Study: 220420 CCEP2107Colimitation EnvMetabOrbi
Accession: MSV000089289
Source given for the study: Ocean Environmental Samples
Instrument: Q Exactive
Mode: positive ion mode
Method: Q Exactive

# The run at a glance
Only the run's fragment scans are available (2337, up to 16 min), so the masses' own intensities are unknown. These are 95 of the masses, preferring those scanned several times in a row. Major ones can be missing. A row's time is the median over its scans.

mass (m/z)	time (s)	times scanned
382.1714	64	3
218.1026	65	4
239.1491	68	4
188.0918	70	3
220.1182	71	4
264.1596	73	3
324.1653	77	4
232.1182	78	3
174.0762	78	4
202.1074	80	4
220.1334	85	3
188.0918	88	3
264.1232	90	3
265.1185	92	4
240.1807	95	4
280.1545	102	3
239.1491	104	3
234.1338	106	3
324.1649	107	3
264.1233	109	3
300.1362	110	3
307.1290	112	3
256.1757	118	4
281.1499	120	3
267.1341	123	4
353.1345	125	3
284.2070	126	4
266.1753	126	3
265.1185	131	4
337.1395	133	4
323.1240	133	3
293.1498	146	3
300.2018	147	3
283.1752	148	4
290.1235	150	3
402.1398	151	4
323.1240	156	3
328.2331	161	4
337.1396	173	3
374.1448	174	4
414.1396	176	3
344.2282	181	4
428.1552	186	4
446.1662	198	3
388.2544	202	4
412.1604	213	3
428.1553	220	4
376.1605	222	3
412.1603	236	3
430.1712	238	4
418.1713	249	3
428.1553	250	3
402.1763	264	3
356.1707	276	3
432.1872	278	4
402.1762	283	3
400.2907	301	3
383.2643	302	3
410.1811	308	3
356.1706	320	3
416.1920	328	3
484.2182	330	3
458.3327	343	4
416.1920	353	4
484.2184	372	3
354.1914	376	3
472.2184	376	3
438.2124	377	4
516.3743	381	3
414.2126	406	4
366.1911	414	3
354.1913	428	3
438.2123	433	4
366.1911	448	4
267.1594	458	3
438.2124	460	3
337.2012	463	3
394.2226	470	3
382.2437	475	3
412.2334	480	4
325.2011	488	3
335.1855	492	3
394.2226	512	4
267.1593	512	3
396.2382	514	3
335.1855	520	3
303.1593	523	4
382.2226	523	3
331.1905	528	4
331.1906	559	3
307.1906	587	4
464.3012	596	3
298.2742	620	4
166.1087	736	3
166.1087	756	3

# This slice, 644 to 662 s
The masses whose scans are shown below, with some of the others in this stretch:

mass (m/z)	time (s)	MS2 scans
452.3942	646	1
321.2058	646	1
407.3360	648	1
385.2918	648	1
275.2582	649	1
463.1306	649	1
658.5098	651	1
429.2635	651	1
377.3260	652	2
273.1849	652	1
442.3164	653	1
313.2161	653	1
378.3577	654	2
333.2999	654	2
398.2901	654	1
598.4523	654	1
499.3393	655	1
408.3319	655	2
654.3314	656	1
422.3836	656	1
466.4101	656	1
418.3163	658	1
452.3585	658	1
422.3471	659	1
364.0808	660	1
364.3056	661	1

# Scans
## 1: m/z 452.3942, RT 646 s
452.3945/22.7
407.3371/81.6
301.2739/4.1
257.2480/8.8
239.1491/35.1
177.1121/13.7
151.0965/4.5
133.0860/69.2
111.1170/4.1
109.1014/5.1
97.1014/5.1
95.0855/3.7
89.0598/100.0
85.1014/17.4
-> Tentatively CCCCCCCCCCCCCCOCCOCCOCCOCCOCCO or a related isomer (C24H50O6, [M+NH4]+).
Annotated peaks:
- m/z 85.1014 C6H13+
- m/z 97.1014 C7H13+
- m/z 109.1014 C8H13+
- m/z 111.1170 C8H15+
- m/z 151.0965 C6H15O4+
- m/z 239.1491 C10H23O6+
- m/z 407.3371 C22H47O6+ (C2H7N lost)
- m/z 452.3945 C24H54NO6+ precursor

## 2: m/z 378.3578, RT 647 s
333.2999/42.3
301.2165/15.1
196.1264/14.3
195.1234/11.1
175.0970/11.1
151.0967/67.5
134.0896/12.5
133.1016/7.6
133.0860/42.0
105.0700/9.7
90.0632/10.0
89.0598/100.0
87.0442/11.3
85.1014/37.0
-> Likely formula C21H44O4 ([M+NH4]+, ion C21H48NO4+).
Annotated peaks:
- m/z 85.1014 C6H13+
- m/z 87.0442 C4H7O2+
- m/z 105.0700 C8H9+
- m/z 133.1016 C10H13+
- m/z 151.0967 C6H15O4+
- m/z 333.2999 C19H41O4+ (C2H7N lost)
Possible structures for C21H44O4 [M+NH4]+ (probability):
- 2-[2-(2-pentadecoxyethoxy)ethoxy]ethanol, CCCCCCCCCCCCCCCOCCOCCOCCO, p=46%
- none of these, p=54%

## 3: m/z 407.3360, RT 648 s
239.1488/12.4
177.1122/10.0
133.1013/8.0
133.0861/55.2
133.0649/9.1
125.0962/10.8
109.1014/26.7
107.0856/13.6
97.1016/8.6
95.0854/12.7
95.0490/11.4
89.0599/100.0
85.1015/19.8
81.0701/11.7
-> Tentatively Laureth-5, CCCCCCCCCCCCOCCOCCOCCOCCOCCO or a related isomer (C22H46O6, [M+H]+). Class: Organooxygen compounds.
Annotated peaks:
- m/z 81.0701 C6H9+
- m/z 85.1015 C6H13+
- m/z 95.0490 C6H7O+
- m/z 95.0854 C7H11+
- m/z 97.1016 C7H13+
- m/z 107.0856 C8H11+
- m/z 109.1014 C8H13+
- m/z 125.0962 C8H13O+
- m/z 133.0649 C9H9O+
- m/z 133.1013 C10H13+
- m/z 239.1488 C10H23O6+ (C12H24 lost)
Possible structures for C22H46O6 [M+H]+ (probability):
- Laureth-5, CCCCCCCCCCCCOCCOCCOCCOCCOCCO, p=29%
- none of these, p=71%

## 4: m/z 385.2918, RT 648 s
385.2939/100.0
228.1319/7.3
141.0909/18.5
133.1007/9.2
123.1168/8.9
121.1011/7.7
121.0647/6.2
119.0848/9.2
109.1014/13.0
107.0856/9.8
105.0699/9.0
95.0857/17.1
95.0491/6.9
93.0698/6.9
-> Tentatively 3,6,9,12-Tetraoxatetracosan-1-ol, CCCCCCCCCCCCOCCOCCOCCOCCO or a related isomer (C20H42O5, [M+Na]+). Another ion of the same compound would help confirm this.
Annotated peaks:
- m/z 93.0698 C7H9+
- m/z 95.0491 C6H7O+
- m/z 95.0857 C7H11+
- m/z 105.0699 C8H9+
- m/z 107.0856 C8H11+
- m/z 109.1014 C8H13+
- m/z 119.0848 C9H11+
- m/z 121.0647 C8H9O+
- m/z 121.1011 C9H13+
- m/z 123.1168 C9H15+
- m/z 133.1007 C10H13+
- m/z 141.0909 C8H13O2+
- m/z 385.2939 C20H42NaO5+ precursor

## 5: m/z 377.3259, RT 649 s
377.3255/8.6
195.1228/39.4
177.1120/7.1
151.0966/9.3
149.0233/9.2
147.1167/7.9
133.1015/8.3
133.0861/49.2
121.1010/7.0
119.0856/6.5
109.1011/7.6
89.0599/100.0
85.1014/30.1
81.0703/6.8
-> Tentatively 2-[2-[2-(2-tridecoxyethoxy)ethoxy]ethoxy]ethanol, CCCCCCCCCCCCCOCCOCCOCCOCCO or a related isomer (C21H44O5, [M+H]+).
Annotated peaks:
- m/z 81.0703 C6H9+
- m/z 85.1014 C6H13+
- m/z 109.1011 C8H13+
- m/z 119.0856 C9H11+
- m/z 121.1010 C9H13+
- m/z 133.1015 C10H13+
- m/z 147.1167 C11H15+
- m/z 151.0966 C6H15O4+
- m/z 195.1228 C8H19O5+ (C13H26 lost)
- m/z 377.3255 C21H45O5+ precursor

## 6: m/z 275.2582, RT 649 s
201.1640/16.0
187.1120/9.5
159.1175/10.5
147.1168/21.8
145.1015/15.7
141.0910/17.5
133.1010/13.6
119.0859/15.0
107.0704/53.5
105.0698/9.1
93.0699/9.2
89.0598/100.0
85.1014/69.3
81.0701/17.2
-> Tentatively 2-(2-dodecoxyethoxy)ethanol, CCCCCCCCCCCCOCCOCCO or a related isomer (C16H34O3, [M+H]+).
Annotated peaks:
- m/z 81.0701 C6H9+
- m/z 85.1014 C6H13+ (C10H22O3 lost)
- m/z 93.0699 C7H9+
- m/z 107.0704 C4H11O3+ (C12H24 lost)

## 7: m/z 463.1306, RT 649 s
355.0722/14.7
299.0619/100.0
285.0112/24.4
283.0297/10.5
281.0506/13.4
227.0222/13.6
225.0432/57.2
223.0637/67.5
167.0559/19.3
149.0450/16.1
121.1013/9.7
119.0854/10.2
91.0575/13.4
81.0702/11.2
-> By mass alone: 149.0450 C5H9O5+, 121.1013 C9H13+, 119.0854 C9H11+, 81.0702 C6H9+. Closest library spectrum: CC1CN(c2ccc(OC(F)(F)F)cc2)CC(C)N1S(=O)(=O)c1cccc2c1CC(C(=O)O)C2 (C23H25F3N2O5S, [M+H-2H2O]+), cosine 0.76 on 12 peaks; too weak to name it.

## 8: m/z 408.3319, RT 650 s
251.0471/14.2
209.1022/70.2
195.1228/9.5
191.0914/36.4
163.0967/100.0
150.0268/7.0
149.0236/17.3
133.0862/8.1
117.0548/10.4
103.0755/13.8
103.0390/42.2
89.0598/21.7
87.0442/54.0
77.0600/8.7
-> Likely formula C21H42O6 ([M+NH4]+, ion C21H46NO6+). This scan alone may not settle the call.
Annotated peaks:
- m/z 77.0600 C3H9O2+
- m/z 87.0442 C4H7O2+
- m/z 103.0390 C4H7O3+
- m/z 103.0755 C5H11O2+
- m/z 117.0548 C5H9O3+
- m/z 163.0967 C7H15O4+
- m/z 191.0914 C8H15O5+
- m/z 195.1228 C8H19O5+
- m/z 209.1022 C8H17O6+ (C13H29N lost)
Possible structures for C21H42O6 [M+NH4]+ (probability):
- tridecyl 2-[2-[2-(2-hydroxyethoxy)ethoxy]ethoxy]acetate, CCCCCCCCCCCCCOC(=O)COCCOCCOCCO, p=7%
- 2-[2-[2-(2-tridecoxyethoxy)ethoxy]ethoxy]acetic acid, CCCCCCCCCCCCCOCCOCCOCCOCC(=O)O, p=7%
- none of these, p=86%

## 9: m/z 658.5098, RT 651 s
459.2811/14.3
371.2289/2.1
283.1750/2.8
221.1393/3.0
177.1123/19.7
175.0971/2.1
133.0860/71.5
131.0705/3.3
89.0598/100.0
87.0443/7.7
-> Likely formula C33H68O11 ([M+NH4]+, ion C33H72NO11+).
Annotated peaks:
- m/z 87.0443 C4H7O2+
- m/z 89.0598 C4H9O2+
- m/z 133.0860 C6H13O3+
- m/z 177.1123 C8H17O4+
- m/z 459.2811 C20H43O11+ (C13H29N lost)
Possible structures for C33H68O11 [M+NH4]+ (probability):
- C13-Alcohol-10-ethoxylate, CCCCCCCCCCCCCOCCOCCOCCOCCOCCOCCOCCOCCOCCOCCO, p=23%
- CCCCCCCCCCCC(C)OCCOCCOCCOCCOCCOCCOCCOCCOCCOCCO, p=20%
- CC(C)CCCCCCCCCCOCCOCCOCCOCCOCCOCCOCCOCCOCCOCCO, p=5%
- none of these, p=52%

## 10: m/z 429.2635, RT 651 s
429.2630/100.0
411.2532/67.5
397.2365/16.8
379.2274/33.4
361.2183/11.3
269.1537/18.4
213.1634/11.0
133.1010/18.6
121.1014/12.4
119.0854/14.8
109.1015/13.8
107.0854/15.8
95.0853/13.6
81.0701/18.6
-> Ion formula C26H37O5+; adduct and structure open.
Annotated peaks:
- m/z 81.0701 C6H9+
- m/z 95.0853 C7H11+
- m/z 107.0854 C8H11+
- m/z 109.1015 C8H13+
- m/z 119.0854 C9H11+
- m/z 121.1014 C9H13+
- m/z 133.1010 C10H13+
- m/z 213.1634 C16H21+
- m/z 269.1537 C18H21O2+ (C8H16O3 lost)
- m/z 379.2274 C25H31O3+
- m/z 411.2532 C26H35O4+ (H2O lost)
- m/z 429.2630 C26H37O5+ precursor

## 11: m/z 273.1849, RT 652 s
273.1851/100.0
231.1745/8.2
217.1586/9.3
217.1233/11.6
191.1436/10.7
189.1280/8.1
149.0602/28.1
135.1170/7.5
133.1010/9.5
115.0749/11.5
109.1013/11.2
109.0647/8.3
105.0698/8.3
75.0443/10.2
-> Ion formula C18H25O2+; adduct and structure open.
Annotated peaks:
- m/z 75.0443 C3H7O2+ (C15H18 lost)
- m/z 105.0698 C8H9+ (C10H16O2 lost)
- m/z 109.0647 C7H9O+ (C11H16O lost)
- m/z 109.1013 C8H13+ (C10H12O2 lost)
- m/z 115.0749 C6H11O2+ (C12H14 lost)
- m/z 133.1010 C10H13+ (C8H12O2 lost)
- m/z 135.1170 C10H15+ (C8H10O2 lost)
- m/z 149.0602 C9H9O2+ (C9H16 lost)
- m/z 189.1280 C13H17O+ (C5H8O lost)
- m/z 191.1436 C13H19O+ (C5H6O lost)
- m/z 217.1233 C14H17O2+ (C4H8 lost)
- m/z 217.1586 C15H21O+ (C3H4O lost)
- m/z 231.1745 C16H23O+ (C2H2O lost)
- m/z 273.1851 C18H25O2+ precursor

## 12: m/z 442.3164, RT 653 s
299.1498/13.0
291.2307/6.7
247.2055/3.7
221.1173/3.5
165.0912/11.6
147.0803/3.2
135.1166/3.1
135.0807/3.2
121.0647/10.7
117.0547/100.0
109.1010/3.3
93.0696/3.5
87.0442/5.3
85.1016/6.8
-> Tentatively CCCCCCCCCc1ccc(OCCOCCOCCOCC(=O)OC)cc1 or a related isomer (C24H40O6, [M+NH4]+). Class: Phenol ethers.
Annotated peaks:
- m/z 85.1016 C6H13+
- m/z 87.0442 C4H7O2+
- m/z 117.0547 C5H9O3+
- m/z 121.0647 C8H9O+
- m/z 165.0912 C10H13O2+
- m/z 299.1498 C15H23O6+ (C9H21N lost)
Possible structures for C24H40O6 [M+NH4]+ (probability):
- CCCCCCCCCc1ccc(OCCOCCOCCOCC(=O)OC)cc1, p=43%
- CCCCCCC(C)(C)c1ccc(OCCOCCOCCOCC(=O)OC)cc1 (in silico), p=4%
- none of these, p=53%

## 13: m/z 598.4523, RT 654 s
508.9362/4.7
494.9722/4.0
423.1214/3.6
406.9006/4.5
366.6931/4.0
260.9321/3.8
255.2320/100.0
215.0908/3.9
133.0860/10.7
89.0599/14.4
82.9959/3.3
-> Likely CCCCCCCCCCCCCC(=O)OCCOCCOCCOCCOCCOCCOCCOCCO or a close isomer (C30H60O10, [M+NH4]+). Class: Fatty Acyls.
Annotated peaks:
- m/z 89.0599 C4H9O2+
- m/z 133.0860 C6H13O3+
- m/z 255.2320 C16H31O2+

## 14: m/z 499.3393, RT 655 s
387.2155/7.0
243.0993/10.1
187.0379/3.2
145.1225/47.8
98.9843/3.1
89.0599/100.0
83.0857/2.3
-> Likely formula C24H51O8P ([M+H]+, ion C24H52O8P+). Class: Organic phosphoric acids and derivatives.
Annotated peaks:
- m/z 89.0599 C4H9O2+
- m/z 145.1225 C8H17O2+
- m/z 243.0993 C8H20O6P+
- m/z 387.2155 C16H36O8P+ (C8H16 lost)

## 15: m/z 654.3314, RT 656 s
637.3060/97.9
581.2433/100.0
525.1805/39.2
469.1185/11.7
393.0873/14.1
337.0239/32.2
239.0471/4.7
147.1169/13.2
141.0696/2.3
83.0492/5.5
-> [M+NH4]+ of C33H50O8P2; best candidate, uncertain: CC(C)(C)c1ccc(OP2(=O)OCC3(CO2)COP(=O)(Oc2ccc(C(C)(C)C)cc2C(C)(C)C)OC3)c(C(C)(C)C)c1.
Annotated peaks:
- m/z 83.0492 C5H7O+
- m/z 147.1169 C11H15+
- m/z 239.0471 C11H12O4P+
- m/z 337.0239 C11H15O8P2+
- m/z 393.0873 C15H23O8P2+
- m/z 469.1185 C21H27O8P2+ (C12H27N lost)
- m/z 525.1805 C25H35O8P2+ (C8H19N lost)
- m/z 581.2433 C29H43O8P2+ (C4H11N lost)
- m/z 637.3060 C33H51O8P2+ (NH3 lost)
Possible structures for C33H50O8P2 [M+NH4]+ (probability):
- CC(C)(C)c1ccc(OP2(=O)OCC3(CO2)COP(=O)(Oc2ccc(C(C)(C)C)cc2C(C)(C)C)OC3)c(C(C)(C)C)c1, p=66%
- none of these, p=34%

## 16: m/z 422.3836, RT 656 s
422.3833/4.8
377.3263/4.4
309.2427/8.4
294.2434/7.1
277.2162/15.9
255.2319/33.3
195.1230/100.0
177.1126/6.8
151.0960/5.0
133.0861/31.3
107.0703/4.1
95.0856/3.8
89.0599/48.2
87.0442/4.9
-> Tentatively 2-[2-[2-(2-pentadecoxyethoxy)ethoxy]ethoxy]ethanol, CCCCCCCCCCCCCCCOCCOCCOCCOCCO or a related isomer (C23H48O5, [M+NH4]+).
Annotated peaks:
- m/z 87.0442 C4H7O2+
- m/z 107.0703 C4H11O3+
- m/z 151.0960 C6H15O4+
- m/z 195.1230 C8H19O5+
- m/z 377.3263 C21H45O5+ (C2H7N lost)
- m/z 422.3833 C23H52NO5+ precursor

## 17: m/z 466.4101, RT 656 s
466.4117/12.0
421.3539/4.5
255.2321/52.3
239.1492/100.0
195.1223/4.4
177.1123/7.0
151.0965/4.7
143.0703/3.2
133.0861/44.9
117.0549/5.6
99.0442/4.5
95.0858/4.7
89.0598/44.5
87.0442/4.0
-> Likely formula C25H52O6 ([M+NH4]+, ion C25H56NO6+).
Annotated peaks:
- m/z 95.0858 C7H11+
- m/z 99.0442 C5H7O2+
- m/z 117.0549 C5H9O3+
- m/z 151.0965 C6H15O4+
- m/z 195.1223 C8H19O5+
- m/z 239.1492 C10H23O6+
- m/z 255.2321 C16H31O2+
- m/z 421.3539 C23H49O6+ (C2H7N lost)
- m/z 466.4117 C25H56NO6+ precursor
Possible structures for C25H52O6 [M+NH4]+ (probability):
- CCCCCCCCCCCCCCCOCCOCCOCCOCCOCCO, p=22%
- CCCCCCCCCCCCCC(C)OCCOCCOCCOCCOCCO (in silico), p=4%
- none of these, p=74%

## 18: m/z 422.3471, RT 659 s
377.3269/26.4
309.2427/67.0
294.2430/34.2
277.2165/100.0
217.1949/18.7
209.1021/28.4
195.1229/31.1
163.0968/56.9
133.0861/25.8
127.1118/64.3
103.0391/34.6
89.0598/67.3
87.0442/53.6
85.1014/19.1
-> Ion formula probably C22H48NO6+. This scan alone may not settle the call.
Annotated peaks:
- m/z 85.1014 C6H13+
- m/z 87.0442 C4H7O2+
- m/z 103.0391 C4H7O3+
- m/z 127.1118 C8H15O+
- m/z 163.0968 C7H15O4+
- m/z 195.1229 C8H19O5+
- m/z 209.1021 C8H17O6+
- m/z 217.1949 C16H25+
- m/z 309.2427 C19H33O3+
- m/z 377.3269 C21H45O5+ (CH3NO lost)
Possible structures for C22H44O6 [M+NH4]+ (probability):
- 2-[2-[2-(2-dodecoxyethoxy)ethoxy]ethoxy]ethyl acetate, CCCCCCCCCCCCOCCOCCOCCOCCOC(C)=O, p=17%
- methyl 3-[2-[2-(2-dodecoxyethoxy)ethoxy]ethoxy]propanoate, CCCCCCCCCCCCOCCOCCOCCOCCC(=O)OC, p=10%
- none of these, p=73%

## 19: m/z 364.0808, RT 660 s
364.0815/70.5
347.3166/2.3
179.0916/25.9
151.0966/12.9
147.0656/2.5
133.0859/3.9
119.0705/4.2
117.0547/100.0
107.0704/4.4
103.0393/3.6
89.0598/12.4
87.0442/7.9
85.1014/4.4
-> By mass alone: 151.0966 C6H15O4+, 117.0547 C5H9O3+, 89.0598 C4H9O2+, 87.0442 C4H7O2+.

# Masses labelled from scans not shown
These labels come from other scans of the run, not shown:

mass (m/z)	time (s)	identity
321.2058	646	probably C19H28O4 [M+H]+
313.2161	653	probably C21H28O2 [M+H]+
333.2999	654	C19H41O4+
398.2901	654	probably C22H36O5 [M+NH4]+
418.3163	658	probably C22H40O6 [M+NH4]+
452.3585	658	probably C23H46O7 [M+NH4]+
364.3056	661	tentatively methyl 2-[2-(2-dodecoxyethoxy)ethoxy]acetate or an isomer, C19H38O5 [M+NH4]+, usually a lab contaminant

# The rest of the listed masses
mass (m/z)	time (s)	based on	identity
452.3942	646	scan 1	tentatively CCCCCCCCCCCCCCOCCOCCOCCOCCOCCO or an isomer, C24H50O6 [M+NH4]+, usually a lab contaminant
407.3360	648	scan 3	tentatively Laureth-5 or an isomer, C22H46O6 [M+H]+, usually a lab contaminant
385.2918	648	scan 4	tentatively 3,6,9,12-Tetraoxatetracosan-1-ol or an isomer, C20H42O5 [M+Na]+, usually a lab contaminant
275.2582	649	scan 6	tentatively 2-(2-dodecoxyethoxy)ethanol or an isomer, C16H34O3 [M+H]+, usually a lab contaminant
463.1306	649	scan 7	unknown
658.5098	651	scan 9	probably C33H68O11 [M+NH4]+
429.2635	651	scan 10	C26H37O5+
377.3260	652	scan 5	tentatively 2-[2-[2-(2-tridecoxyethoxy)ethoxy]ethoxy]ethanol or an isomer, C21H44O5 [M+H]+, usually a lab contaminant
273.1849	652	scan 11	C18H25O2+
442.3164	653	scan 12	tentatively CCCCCCCCCc1ccc(OCCOCCOCCOCC(=O)OC)cc1 or an isomer, C24H40O6 [M+NH4]+, usually a lab contaminant
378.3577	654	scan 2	probably C21H44O4 [M+NH4]+
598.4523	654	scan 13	likely CCCCCCCCCCCCCC(=O)OCCOCCOCCOCCOCCOCCOCCOCCO or an isomer, C30H60O10 [M+NH4]+, usually a lab contaminant
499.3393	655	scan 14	probably C24H51O8P [M+H]+
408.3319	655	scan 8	probably C21H42O6 [M+NH4]+
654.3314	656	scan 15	tentatively CC(C)(C)c1ccc(OP2(=O)OCC3(CO2)COP(=O)(Oc2ccc(C(C)(C)C)cc2C(C)(C)C)OC3)c(C(C)(C)C)c1, C33H50O8P2 [M+NH4]+, usually a lab contaminant
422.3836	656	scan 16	tentatively 2-[2-[2-(2-pentadecoxyethoxy)ethoxy]ethoxy]ethanol or an isomer, C23H48O5 [M+NH4]+, usually a lab contaminant
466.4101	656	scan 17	probably C25H52O6 [M+NH4]+
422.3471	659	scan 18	tentatively C22H48NO6+
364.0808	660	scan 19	unknown